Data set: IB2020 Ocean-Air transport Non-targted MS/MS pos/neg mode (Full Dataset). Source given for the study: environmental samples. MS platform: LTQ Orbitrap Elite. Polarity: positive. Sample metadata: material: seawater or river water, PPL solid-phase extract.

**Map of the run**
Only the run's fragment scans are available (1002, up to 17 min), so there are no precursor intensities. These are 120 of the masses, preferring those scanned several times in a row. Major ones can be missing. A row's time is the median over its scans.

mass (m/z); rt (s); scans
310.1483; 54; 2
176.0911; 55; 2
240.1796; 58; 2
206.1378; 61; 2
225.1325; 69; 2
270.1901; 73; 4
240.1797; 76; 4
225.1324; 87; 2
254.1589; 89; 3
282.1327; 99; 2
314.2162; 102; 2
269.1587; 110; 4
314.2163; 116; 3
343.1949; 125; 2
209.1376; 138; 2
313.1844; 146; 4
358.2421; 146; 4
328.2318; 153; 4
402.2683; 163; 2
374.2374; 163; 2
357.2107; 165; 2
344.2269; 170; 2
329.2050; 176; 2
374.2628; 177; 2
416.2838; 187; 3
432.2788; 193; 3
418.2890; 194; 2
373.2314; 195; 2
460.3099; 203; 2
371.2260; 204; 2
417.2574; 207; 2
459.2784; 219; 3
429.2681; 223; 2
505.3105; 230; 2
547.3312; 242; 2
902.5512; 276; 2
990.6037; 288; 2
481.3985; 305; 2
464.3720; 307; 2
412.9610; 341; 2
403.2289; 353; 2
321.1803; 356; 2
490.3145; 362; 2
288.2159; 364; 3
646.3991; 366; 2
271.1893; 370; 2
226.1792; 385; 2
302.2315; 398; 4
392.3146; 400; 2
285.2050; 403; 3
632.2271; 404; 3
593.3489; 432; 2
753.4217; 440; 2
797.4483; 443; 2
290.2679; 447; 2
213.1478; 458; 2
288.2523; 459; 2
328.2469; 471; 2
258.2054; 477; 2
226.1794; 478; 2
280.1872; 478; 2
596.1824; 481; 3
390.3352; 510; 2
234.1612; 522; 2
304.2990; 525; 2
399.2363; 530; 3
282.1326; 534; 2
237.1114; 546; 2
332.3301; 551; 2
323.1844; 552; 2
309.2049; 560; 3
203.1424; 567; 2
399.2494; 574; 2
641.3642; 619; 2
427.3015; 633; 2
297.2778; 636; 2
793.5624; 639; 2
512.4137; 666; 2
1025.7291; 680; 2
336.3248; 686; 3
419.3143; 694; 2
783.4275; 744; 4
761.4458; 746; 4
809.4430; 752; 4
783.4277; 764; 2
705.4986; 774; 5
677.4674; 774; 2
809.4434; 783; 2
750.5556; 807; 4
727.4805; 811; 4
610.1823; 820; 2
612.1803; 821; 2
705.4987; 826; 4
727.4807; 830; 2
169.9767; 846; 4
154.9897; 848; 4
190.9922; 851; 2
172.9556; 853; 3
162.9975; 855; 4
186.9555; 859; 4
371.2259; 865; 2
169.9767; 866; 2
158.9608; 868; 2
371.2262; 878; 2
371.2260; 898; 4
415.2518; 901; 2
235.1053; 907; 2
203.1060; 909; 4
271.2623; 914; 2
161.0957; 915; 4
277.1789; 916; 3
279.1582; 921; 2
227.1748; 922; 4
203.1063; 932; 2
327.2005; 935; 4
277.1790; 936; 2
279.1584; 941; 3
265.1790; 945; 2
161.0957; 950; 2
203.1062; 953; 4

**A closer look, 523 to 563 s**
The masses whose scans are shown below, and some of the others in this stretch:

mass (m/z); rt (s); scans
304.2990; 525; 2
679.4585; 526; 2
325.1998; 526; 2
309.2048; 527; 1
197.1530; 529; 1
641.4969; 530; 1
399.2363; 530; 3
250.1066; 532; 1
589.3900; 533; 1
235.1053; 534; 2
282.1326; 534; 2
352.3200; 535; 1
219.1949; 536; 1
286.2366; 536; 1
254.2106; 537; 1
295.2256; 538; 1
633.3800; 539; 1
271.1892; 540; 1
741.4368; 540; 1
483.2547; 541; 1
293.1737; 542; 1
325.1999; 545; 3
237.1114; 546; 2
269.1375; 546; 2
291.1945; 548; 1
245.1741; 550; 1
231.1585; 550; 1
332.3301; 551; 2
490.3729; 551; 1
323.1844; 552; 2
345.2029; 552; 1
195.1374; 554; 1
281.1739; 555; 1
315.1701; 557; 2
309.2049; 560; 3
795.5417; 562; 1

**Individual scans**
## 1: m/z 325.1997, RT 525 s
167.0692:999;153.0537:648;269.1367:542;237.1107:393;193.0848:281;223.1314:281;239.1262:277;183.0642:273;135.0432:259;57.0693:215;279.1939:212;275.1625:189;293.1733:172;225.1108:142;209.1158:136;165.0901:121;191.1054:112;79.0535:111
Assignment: Ion formula C18H29O5+; adduct and structure open.
Peak formulas, by exact mass:
  293.1733 = C17H25O4+ (loss of CH4O)
  279.1939 = C17H27O3+ (loss of CH2O2)
  275.1625 = C17H23O3+
  269.1367 = C14H21O5+ (loss of C4H8)
  239.1262 = C13H19O4+ (loss of C5H10O)
  237.1107 = C13H17O4+ (loss of C5H12O)
  225.1108 = C12H17O4+
  223.1314 = C13H19O3+
  209.1158 = C12H17O3+
  193.0848 = C11H13O3+
  191.1054 = C12H15O2+
  183.0642 = C9H11O4+
  167.0692 = C9H11O3+
  165.0901 = C10H13O2+
  153.0537 = C8H9O3+
  135.0432 = C8H7O2+
  79.0535 = C6H7+
  57.0693 = C4H9+

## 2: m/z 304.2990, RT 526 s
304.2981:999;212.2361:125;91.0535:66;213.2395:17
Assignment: [M]+ of C21H38N: Benzododecinium, CCCCCCCCCCCC[N+](C)(C)Cc1ccccc1, or an isomer much like it. Likely class: Benzene and substituted derivatives.
Peak formulas, by exact mass:
  304.2981 = precursor
  212.2361 = C14H30N+ (loss of C7H8)
  91.0535 = C7H7+

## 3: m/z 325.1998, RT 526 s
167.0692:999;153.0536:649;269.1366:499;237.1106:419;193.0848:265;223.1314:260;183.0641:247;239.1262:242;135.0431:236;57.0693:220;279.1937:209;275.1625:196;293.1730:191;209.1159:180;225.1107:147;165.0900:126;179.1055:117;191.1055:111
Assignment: Ion formula C18H29O5+; adduct and structure open.
Peak formulas, by exact mass:
  293.1730 = C17H25O4+ (loss of CH4O)
  279.1937 = C17H27O3+ (loss of CH2O2)
  275.1625 = C17H23O3+
  269.1366 = C14H21O5+ (loss of C4H8)
  239.1262 = C13H19O4+ (loss of C5H10O)
  237.1106 = C13H17O4+ (loss of C5H12O)
  225.1107 = C12H17O4+
  223.1314 = C13H19O3+
  209.1159 = C12H17O3+
  193.0848 = C11H13O3+
  191.1055 = C12H15O2+
  183.0641 = C9H11O4+
  179.1055 = C11H15O2+
  167.0692 = C9H11O3+
  165.0900 = C10H13O2+
  153.0536 = C8H9O3+
  135.0431 = C8H7O2+
  57.0693 = C4H9+

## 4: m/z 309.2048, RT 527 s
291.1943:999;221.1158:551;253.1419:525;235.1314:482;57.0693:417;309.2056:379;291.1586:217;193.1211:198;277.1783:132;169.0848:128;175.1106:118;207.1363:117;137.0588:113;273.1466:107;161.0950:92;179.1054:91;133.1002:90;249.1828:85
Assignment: Ion formula C18H29O4+; adduct and structure open.
Peak formulas, by exact mass:
  309.2056 = precursor
  291.1943 = C18H27O3+ (loss of H2O)
  277.1783 = C17H25O3+ (loss of CH4O)
  253.1419 = C14H21O4+ (loss of C4H8)
  249.1828 = C16H25O2+ (loss of C2H4O2)
  235.1314 = C14H19O3+ (loss of C4H10O)
  221.1158 = C13H17O3+ (loss of C5H12O)
  207.1363 = C13H19O2+
  193.1211 = C12H17O2+
  179.1054 = C11H15O2+
  175.1106 = C12H15O+
  169.0848 = C9H13O3+
  161.0950 = C11H13O+
  137.0588 = C8H9O2+
  133.1002 = C10H13+
  57.0693 = C4H9+

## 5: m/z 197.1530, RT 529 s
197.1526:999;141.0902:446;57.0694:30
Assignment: C12H21O2+; most likely C12H20O2 as [M+H]+. No structure assigned.
Structure candidates for C12H20O2 [M+H]+, most likely first:
  0.12 2-tert-butyl-5,5-dimethylcyclohexane-1,3-dione, CC1(C)CC(=O)C(C(C)(C)C)C(=O)C1
  0.88 something else
Peak formulas, by exact mass:
  197.1526 = precursor
  141.0902 = C8H13O2+ (loss of C4H8)
  57.0694 = C4H9+

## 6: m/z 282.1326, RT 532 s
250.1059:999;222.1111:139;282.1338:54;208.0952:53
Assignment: Ion formula C14H20NO5+; adduct and structure open.
Peak formulas, by exact mass:
  282.1338 = precursor
  250.1059 = C13H16NO4+ (loss of CH4O)
  222.1111 = C12H16NO3+ (loss of C2H4O2)
  208.0952 = C11H14NO3+ (loss of C3H6O2)

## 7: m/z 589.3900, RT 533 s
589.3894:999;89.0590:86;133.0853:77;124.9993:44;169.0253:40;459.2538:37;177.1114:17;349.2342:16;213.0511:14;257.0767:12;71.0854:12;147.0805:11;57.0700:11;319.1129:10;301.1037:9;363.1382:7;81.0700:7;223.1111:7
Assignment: Best ion formula, uncertain: C29H58NaO10+. Likely class: Carboxylic acids and derivatives.
Structure candidates for C29H58O10 [M+Na]+, most likely first:
  0.44 CCCCCCCCCCCCCOCCOCCOCCOCCOCCOCCOCCOCC(=O)O
  0.56 something else
Peak formulas, by exact mass:
  589.3894 = precursor
  459.2538 = C21H40NaO9+
  223.1111 = C16H15O+
  177.1114 = C8H17O4+
  133.0853 = C6H13O3+
  89.0590 = C4H9O2+
  81.0700 = C6H9+
  71.0854 = C5H11+
  57.0700 = C4H9+

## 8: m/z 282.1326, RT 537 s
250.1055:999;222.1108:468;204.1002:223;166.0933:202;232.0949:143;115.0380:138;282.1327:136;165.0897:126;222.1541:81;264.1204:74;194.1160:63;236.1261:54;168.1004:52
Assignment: C14H20NO5+; most likely C14H19NO5 as [M+H]+. No structure assigned.
Peak formulas, by exact mass:
  282.1327 = precursor
  264.1204 = C14H18NO4+ (loss of H2O)
  250.1055 = C13H16NO4+ (loss of CH4O)
  236.1261 = C13H18NO3+ (loss of CH2O2)
  232.0949 = C13H14NO3+
  222.1108 = C12H16NO3+ (loss of C2H4O2)
  204.1002 = C12H14NO2+ (loss of C2H6O3)
  194.1160 = C11H16NO2+ (loss of C3H4O3)
  165.0897 = C10H13O2+
  115.0380 = C5H7O3+

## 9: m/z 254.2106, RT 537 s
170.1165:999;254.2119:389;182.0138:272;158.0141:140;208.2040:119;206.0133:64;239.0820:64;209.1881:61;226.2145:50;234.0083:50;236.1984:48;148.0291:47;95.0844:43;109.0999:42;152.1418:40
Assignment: Ion formula C15H28NO2+; adduct and structure open.
Peak formulas, by exact mass:
  254.2119 = precursor
  236.1984 = C15H26NO+ (loss of H2O)
  226.2145 = C14H28NO+ (loss of CO)
  209.1881 = C14H25O+ (loss of CH3NO)
  208.2040 = C14H26N+ (loss of CH2O2)
  170.1165 = C9H16NO2+ (loss of C6H12)
  152.1418 = C10H18N+
  109.0999 = C8H13+
  95.0844 = C7H11+

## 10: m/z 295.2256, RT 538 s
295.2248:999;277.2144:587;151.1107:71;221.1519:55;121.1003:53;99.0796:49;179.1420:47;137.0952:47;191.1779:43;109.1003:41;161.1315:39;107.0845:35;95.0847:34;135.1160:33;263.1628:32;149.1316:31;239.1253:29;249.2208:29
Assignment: C18H31O3+; most likely C18H30O3 as [M+H]+. No structure assigned.
Peak formulas, by exact mass:
  295.2248 = precursor
  277.2144 = C18H29O2+ (loss of H2O)
  221.1519 = C14H21O2+ (loss of C4H10O)
  191.1779 = C14H23+
  179.1420 = C12H19O+
  161.1315 = C12H17+
  151.1107 = C10H15O+
  149.1316 = C11H17+
  137.0952 = C9H13O+
  135.1160 = C10H15+
  121.1003 = C9H13+
  109.1003 = C8H13+
  107.0845 = C8H11+
  99.0796 = C6H11O+
  95.0847 = C7H11+

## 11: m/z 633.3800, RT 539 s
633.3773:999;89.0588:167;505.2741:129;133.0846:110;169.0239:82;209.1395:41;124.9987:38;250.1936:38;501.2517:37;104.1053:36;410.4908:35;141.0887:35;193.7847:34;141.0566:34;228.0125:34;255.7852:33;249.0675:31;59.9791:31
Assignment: Fragments with one fitting formula: 133.0846 C6H13O3+, 89.0588 C4H9O2+. Often a marker: 133.0846 (polyethylene glycol unit), 89.0588 (polyethylene glycol unit); isomers are possible.

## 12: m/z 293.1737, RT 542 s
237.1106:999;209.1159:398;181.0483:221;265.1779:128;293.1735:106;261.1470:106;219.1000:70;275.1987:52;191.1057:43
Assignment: Ion formula C17H25O4+; adduct and structure open.
Peak formulas, by exact mass:
  293.1735 = precursor
  265.1779 = C16H25O3+ (loss of CO)
  261.1470 = C16H21O3+ (loss of CH4O)
  237.1106 = C13H17O4+ (loss of C4H8)
  219.1000 = C13H15O3+ (loss of C4H10O)
  209.1159 = C12H17O3+ (loss of C5H8O)
  191.1057 = C12H15O2+
  181.0483 = C9H9O4+

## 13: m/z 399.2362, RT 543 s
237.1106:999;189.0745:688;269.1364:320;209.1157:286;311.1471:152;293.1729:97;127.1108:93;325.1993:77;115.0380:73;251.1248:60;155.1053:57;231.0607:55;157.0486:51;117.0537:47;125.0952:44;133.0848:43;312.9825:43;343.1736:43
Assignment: C21H35O7+; most likely C21H34O7 as [M+H]+. No structure assigned.
Peak formulas, by exact mass:
  343.1736 = C17H27O7+ (loss of C4H8)
  325.1993 = C18H29O5+ (loss of C3H6O2)
  311.1471 = C16H23O6+ (loss of C5H12O)
  293.1729 = C17H25O4+
  269.1364 = C14H21O5+
  237.1106 = C13H17O4+
  209.1157 = C12H17O3+
  189.0745 = C8H13O5+
  157.0486 = C7H9O4+
  155.1053 = C9H15O2+
  133.0848 = C6H13O3+
  127.1108 = C8H15O+
  125.0952 = C8H13O+
  117.0537 = C5H9O3+
  115.0380 = C5H7O3+

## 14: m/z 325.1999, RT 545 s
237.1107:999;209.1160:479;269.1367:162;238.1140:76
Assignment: Best ion formula, uncertain: C18H29O5+.
Peak formulas, by exact mass:
  269.1367 = C14H21O5+ (loss of C4H8)
  237.1107 = C13H17O4+ (loss of C5H12O)
  209.1160 = C12H17O3+

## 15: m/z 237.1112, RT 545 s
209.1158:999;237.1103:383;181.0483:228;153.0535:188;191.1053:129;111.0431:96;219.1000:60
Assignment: Ion formula C13H17O4+; adduct and structure open.
Peak formulas, by exact mass:
  237.1103 = precursor
  219.1000 = C13H15O3+ (loss of H2O)
  209.1158 = C12H17O3+ (loss of CO)
  191.1053 = C12H15O2+ (loss of CH2O2)
  181.0483 = C9H9O4+ (loss of C4H8)
  153.0535 = C8H9O3+ (loss of C5H8O)
  111.0431 = C6H7O2+

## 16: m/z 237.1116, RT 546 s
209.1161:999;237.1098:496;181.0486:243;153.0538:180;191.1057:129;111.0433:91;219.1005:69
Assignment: Ion formula C13H17O4+; adduct and structure open.
Peak formulas, by exact mass:
  237.1098 = precursor
  219.1005 = C13H15O3+ (loss of H2O)
  209.1161 = C12H17O3+ (loss of CO)
  191.1057 = C12H15O2+ (loss of CH2O2)
  181.0486 = C9H9O4+ (loss of C4H8)
  153.0538 = C8H9O3+ (loss of C5H8O)
  111.0433 = C6H7O2+

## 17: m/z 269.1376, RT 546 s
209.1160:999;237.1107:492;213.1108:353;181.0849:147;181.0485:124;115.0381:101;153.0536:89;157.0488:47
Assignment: Ion formula C14H21O5+; adduct and structure open.
Peak formulas, by exact mass:
  237.1107 = C13H17O4+ (loss of CH4O)
  213.1108 = C11H17O4+ (loss of C3H4O)
  209.1160 = C12H17O3+ (loss of C2H4O2)
  181.0849 = C10H13O3+ (loss of C4H8O2)
  181.0485 = C9H9O4+ (loss of C5H12O)
  157.0488 = C7H9O4+
  153.0536 = C8H9O3+
  115.0381 = C5H7O3+

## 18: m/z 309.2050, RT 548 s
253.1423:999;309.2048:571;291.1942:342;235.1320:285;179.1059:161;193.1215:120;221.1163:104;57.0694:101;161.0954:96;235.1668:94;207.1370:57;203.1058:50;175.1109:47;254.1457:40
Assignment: Ion formula C18H29O4+; adduct and structure open.
Peak formulas, by exact mass:
  309.2048 = precursor
  291.1942 = C18H27O3+ (loss of H2O)
  253.1423 = C14H21O4+ (loss of C4H8)
  235.1668 = C15H23O2+ (loss of C3H6O2)
  235.1320 = C14H19O3+ (loss of C4H10O)
  221.1163 = C13H17O3+ (loss of C5H12O)
  207.1370 = C13H19O2+
  193.1215 = C12H17O2+
  179.1059 = C11H15O2+
  175.1109 = C12H15O+
  161.0954 = C11H13O+
  57.0694 = C4H9+

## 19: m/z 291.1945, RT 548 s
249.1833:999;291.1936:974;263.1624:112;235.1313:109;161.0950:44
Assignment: Ion formula C18H27O3+; adduct and structure open.
Peak formulas, by exact mass:
  291.1936 = precursor
  263.1624 = C16H23O3+ (loss of C2H4)
  249.1833 = C16H25O2+ (loss of C2H2O)
  235.1313 = C14H19O3+ (loss of C4H8)
  161.0950 = C11H13O+

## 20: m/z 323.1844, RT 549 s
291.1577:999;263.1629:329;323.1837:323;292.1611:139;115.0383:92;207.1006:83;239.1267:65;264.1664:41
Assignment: C18H27O5+; most likely C18H26O5 as [M+H]+. No structure assigned.
Peak formulas, by exact mass:
  323.1837 = precursor
  291.1577 = C17H23O4+ (loss of CH4O)
  263.1629 = C16H23O3+ (loss of C2H4O2)
  239.1267 = C13H19O4+ (loss of C5H8O)
  207.1006 = C12H15O3+
  115.0383 = C5H7O3+

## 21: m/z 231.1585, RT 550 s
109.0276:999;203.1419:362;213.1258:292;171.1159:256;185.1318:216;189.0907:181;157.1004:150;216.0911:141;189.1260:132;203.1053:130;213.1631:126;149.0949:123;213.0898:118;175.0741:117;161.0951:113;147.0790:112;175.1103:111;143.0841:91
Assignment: No annotation.

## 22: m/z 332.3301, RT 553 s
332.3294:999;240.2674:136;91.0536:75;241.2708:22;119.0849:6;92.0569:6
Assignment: Ion formula C23H42N+; adduct and structure open. Likely class: Benzene and substituted derivatives.
Peak formulas, by exact mass:
  332.3294 = precursor
  240.2674 = C16H34N+ (loss of C7H8)
  119.0849 = C9H11+
  91.0536 = C7H7+

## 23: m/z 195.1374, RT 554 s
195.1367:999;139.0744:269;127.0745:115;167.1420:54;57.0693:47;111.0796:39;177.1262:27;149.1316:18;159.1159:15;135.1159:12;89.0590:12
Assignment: Ion formula C12H19O2+; adduct and structure open.
Peak formulas, by exact mass:
  195.1367 = precursor
  177.1262 = C12H17O+ (loss of H2O)
  167.1420 = C11H19O+ (loss of CO)
  159.1159 = C12H15+ (loss of 2 H2O)
  149.1316 = C11H17+ (loss of CH2O2)
  139.0744 = C8H11O2+ (loss of C4H8)
  135.1159 = C10H15+ (loss of C2H4O2)
  127.0745 = C7H11O2+ (loss of C5H8)
  111.0796 = C7H11O+ (loss of C5H8O)
  57.0693 = C4H9+

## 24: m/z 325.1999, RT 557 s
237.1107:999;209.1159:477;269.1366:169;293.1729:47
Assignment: Best ion formula, uncertain: C18H29O5+.
Peak formulas, by exact mass:
  293.1729 = C17H25O4+ (loss of CH4O)
  269.1366 = C14H21O5+ (loss of C4H8)
  237.1107 = C13H17O4+ (loss of C5H12O)
  209.1159 = C12H17O3+

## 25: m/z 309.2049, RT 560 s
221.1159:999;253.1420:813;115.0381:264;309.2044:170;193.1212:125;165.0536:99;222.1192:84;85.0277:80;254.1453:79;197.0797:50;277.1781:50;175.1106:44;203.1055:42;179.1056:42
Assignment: Ion formula C18H29O4+; adduct and structure open.
Peak formulas, by exact mass:
  309.2044 = precursor
  277.1781 = C17H25O3+ (loss of CH4O)
  253.1420 = C14H21O4+ (loss of C4H8)
  221.1159 = C13H17O3+ (loss of C5H12O)
  197.0797 = C10H13O4+
  193.1212 = C12H17O2+
  179.1056 = C11H15O2+
  175.1106 = C12H15O+
  165.0536 = C9H9O3+
  115.0381 = C5H7O3+
  85.0277 = C4H5O2+

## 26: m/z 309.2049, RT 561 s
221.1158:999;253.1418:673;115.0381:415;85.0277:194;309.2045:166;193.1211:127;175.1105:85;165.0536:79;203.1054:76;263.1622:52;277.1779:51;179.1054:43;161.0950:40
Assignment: Ion formula C18H29O4+; adduct and structure open.
Peak formulas, by exact mass:
  309.2045 = precursor
  277.1779 = C17H25O3+ (loss of CH4O)
  263.1622 = C16H23O3+ (loss of C2H6O)
  253.1418 = C14H21O4+ (loss of C4H8)
  221.1158 = C13H17O3+ (loss of C5H12O)
  193.1211 = C12H17O2+
  179.1054 = C11H15O2+
  175.1105 = C12H15O+
  165.0536 = C9H9O3+
  161.0950 = C11H13O+
  115.0381 = C5H7O3+
  85.0277 = C4H5O2+

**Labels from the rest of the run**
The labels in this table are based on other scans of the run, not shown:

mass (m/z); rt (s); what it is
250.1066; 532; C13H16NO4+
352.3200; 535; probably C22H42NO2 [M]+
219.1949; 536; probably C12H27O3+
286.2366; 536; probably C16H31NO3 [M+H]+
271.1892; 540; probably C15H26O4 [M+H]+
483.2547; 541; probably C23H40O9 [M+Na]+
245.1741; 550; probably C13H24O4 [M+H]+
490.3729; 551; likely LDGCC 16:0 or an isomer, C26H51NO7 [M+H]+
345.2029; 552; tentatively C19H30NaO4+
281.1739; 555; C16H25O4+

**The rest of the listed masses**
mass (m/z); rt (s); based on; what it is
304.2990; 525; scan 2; Benzododecinium or an isomer, C21H38N [M]+, usually a lab contaminant
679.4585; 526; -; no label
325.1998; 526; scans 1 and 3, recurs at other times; C18H29O5+ (perhaps background, or a peak's tail)
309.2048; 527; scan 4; C18H29O4+
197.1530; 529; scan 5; probably C12H20O2 [M+H]+
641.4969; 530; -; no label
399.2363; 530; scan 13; probably C21H34O7 [M+H]+
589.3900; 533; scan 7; tentatively C29H58NaO10+
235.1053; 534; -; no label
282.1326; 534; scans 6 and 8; probably C14H19NO5 [M+H]+
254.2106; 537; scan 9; C15H28NO2+
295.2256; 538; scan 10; probably C18H30O3 [M+H]+
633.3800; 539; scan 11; no label
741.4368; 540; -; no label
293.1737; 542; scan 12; C17H25O4+
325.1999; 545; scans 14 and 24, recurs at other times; tentatively C18H29O5+ (perhaps background, or a peak's tail)
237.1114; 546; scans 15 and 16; C13H17O4+
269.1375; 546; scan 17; C14H21O5+
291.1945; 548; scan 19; C18H27O3+
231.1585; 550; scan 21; no label
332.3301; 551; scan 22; C23H42N+
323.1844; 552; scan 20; probably C18H26O5 [M+H]+
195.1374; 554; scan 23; C12H19O2+
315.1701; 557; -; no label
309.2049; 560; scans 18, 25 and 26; C18H29O4+
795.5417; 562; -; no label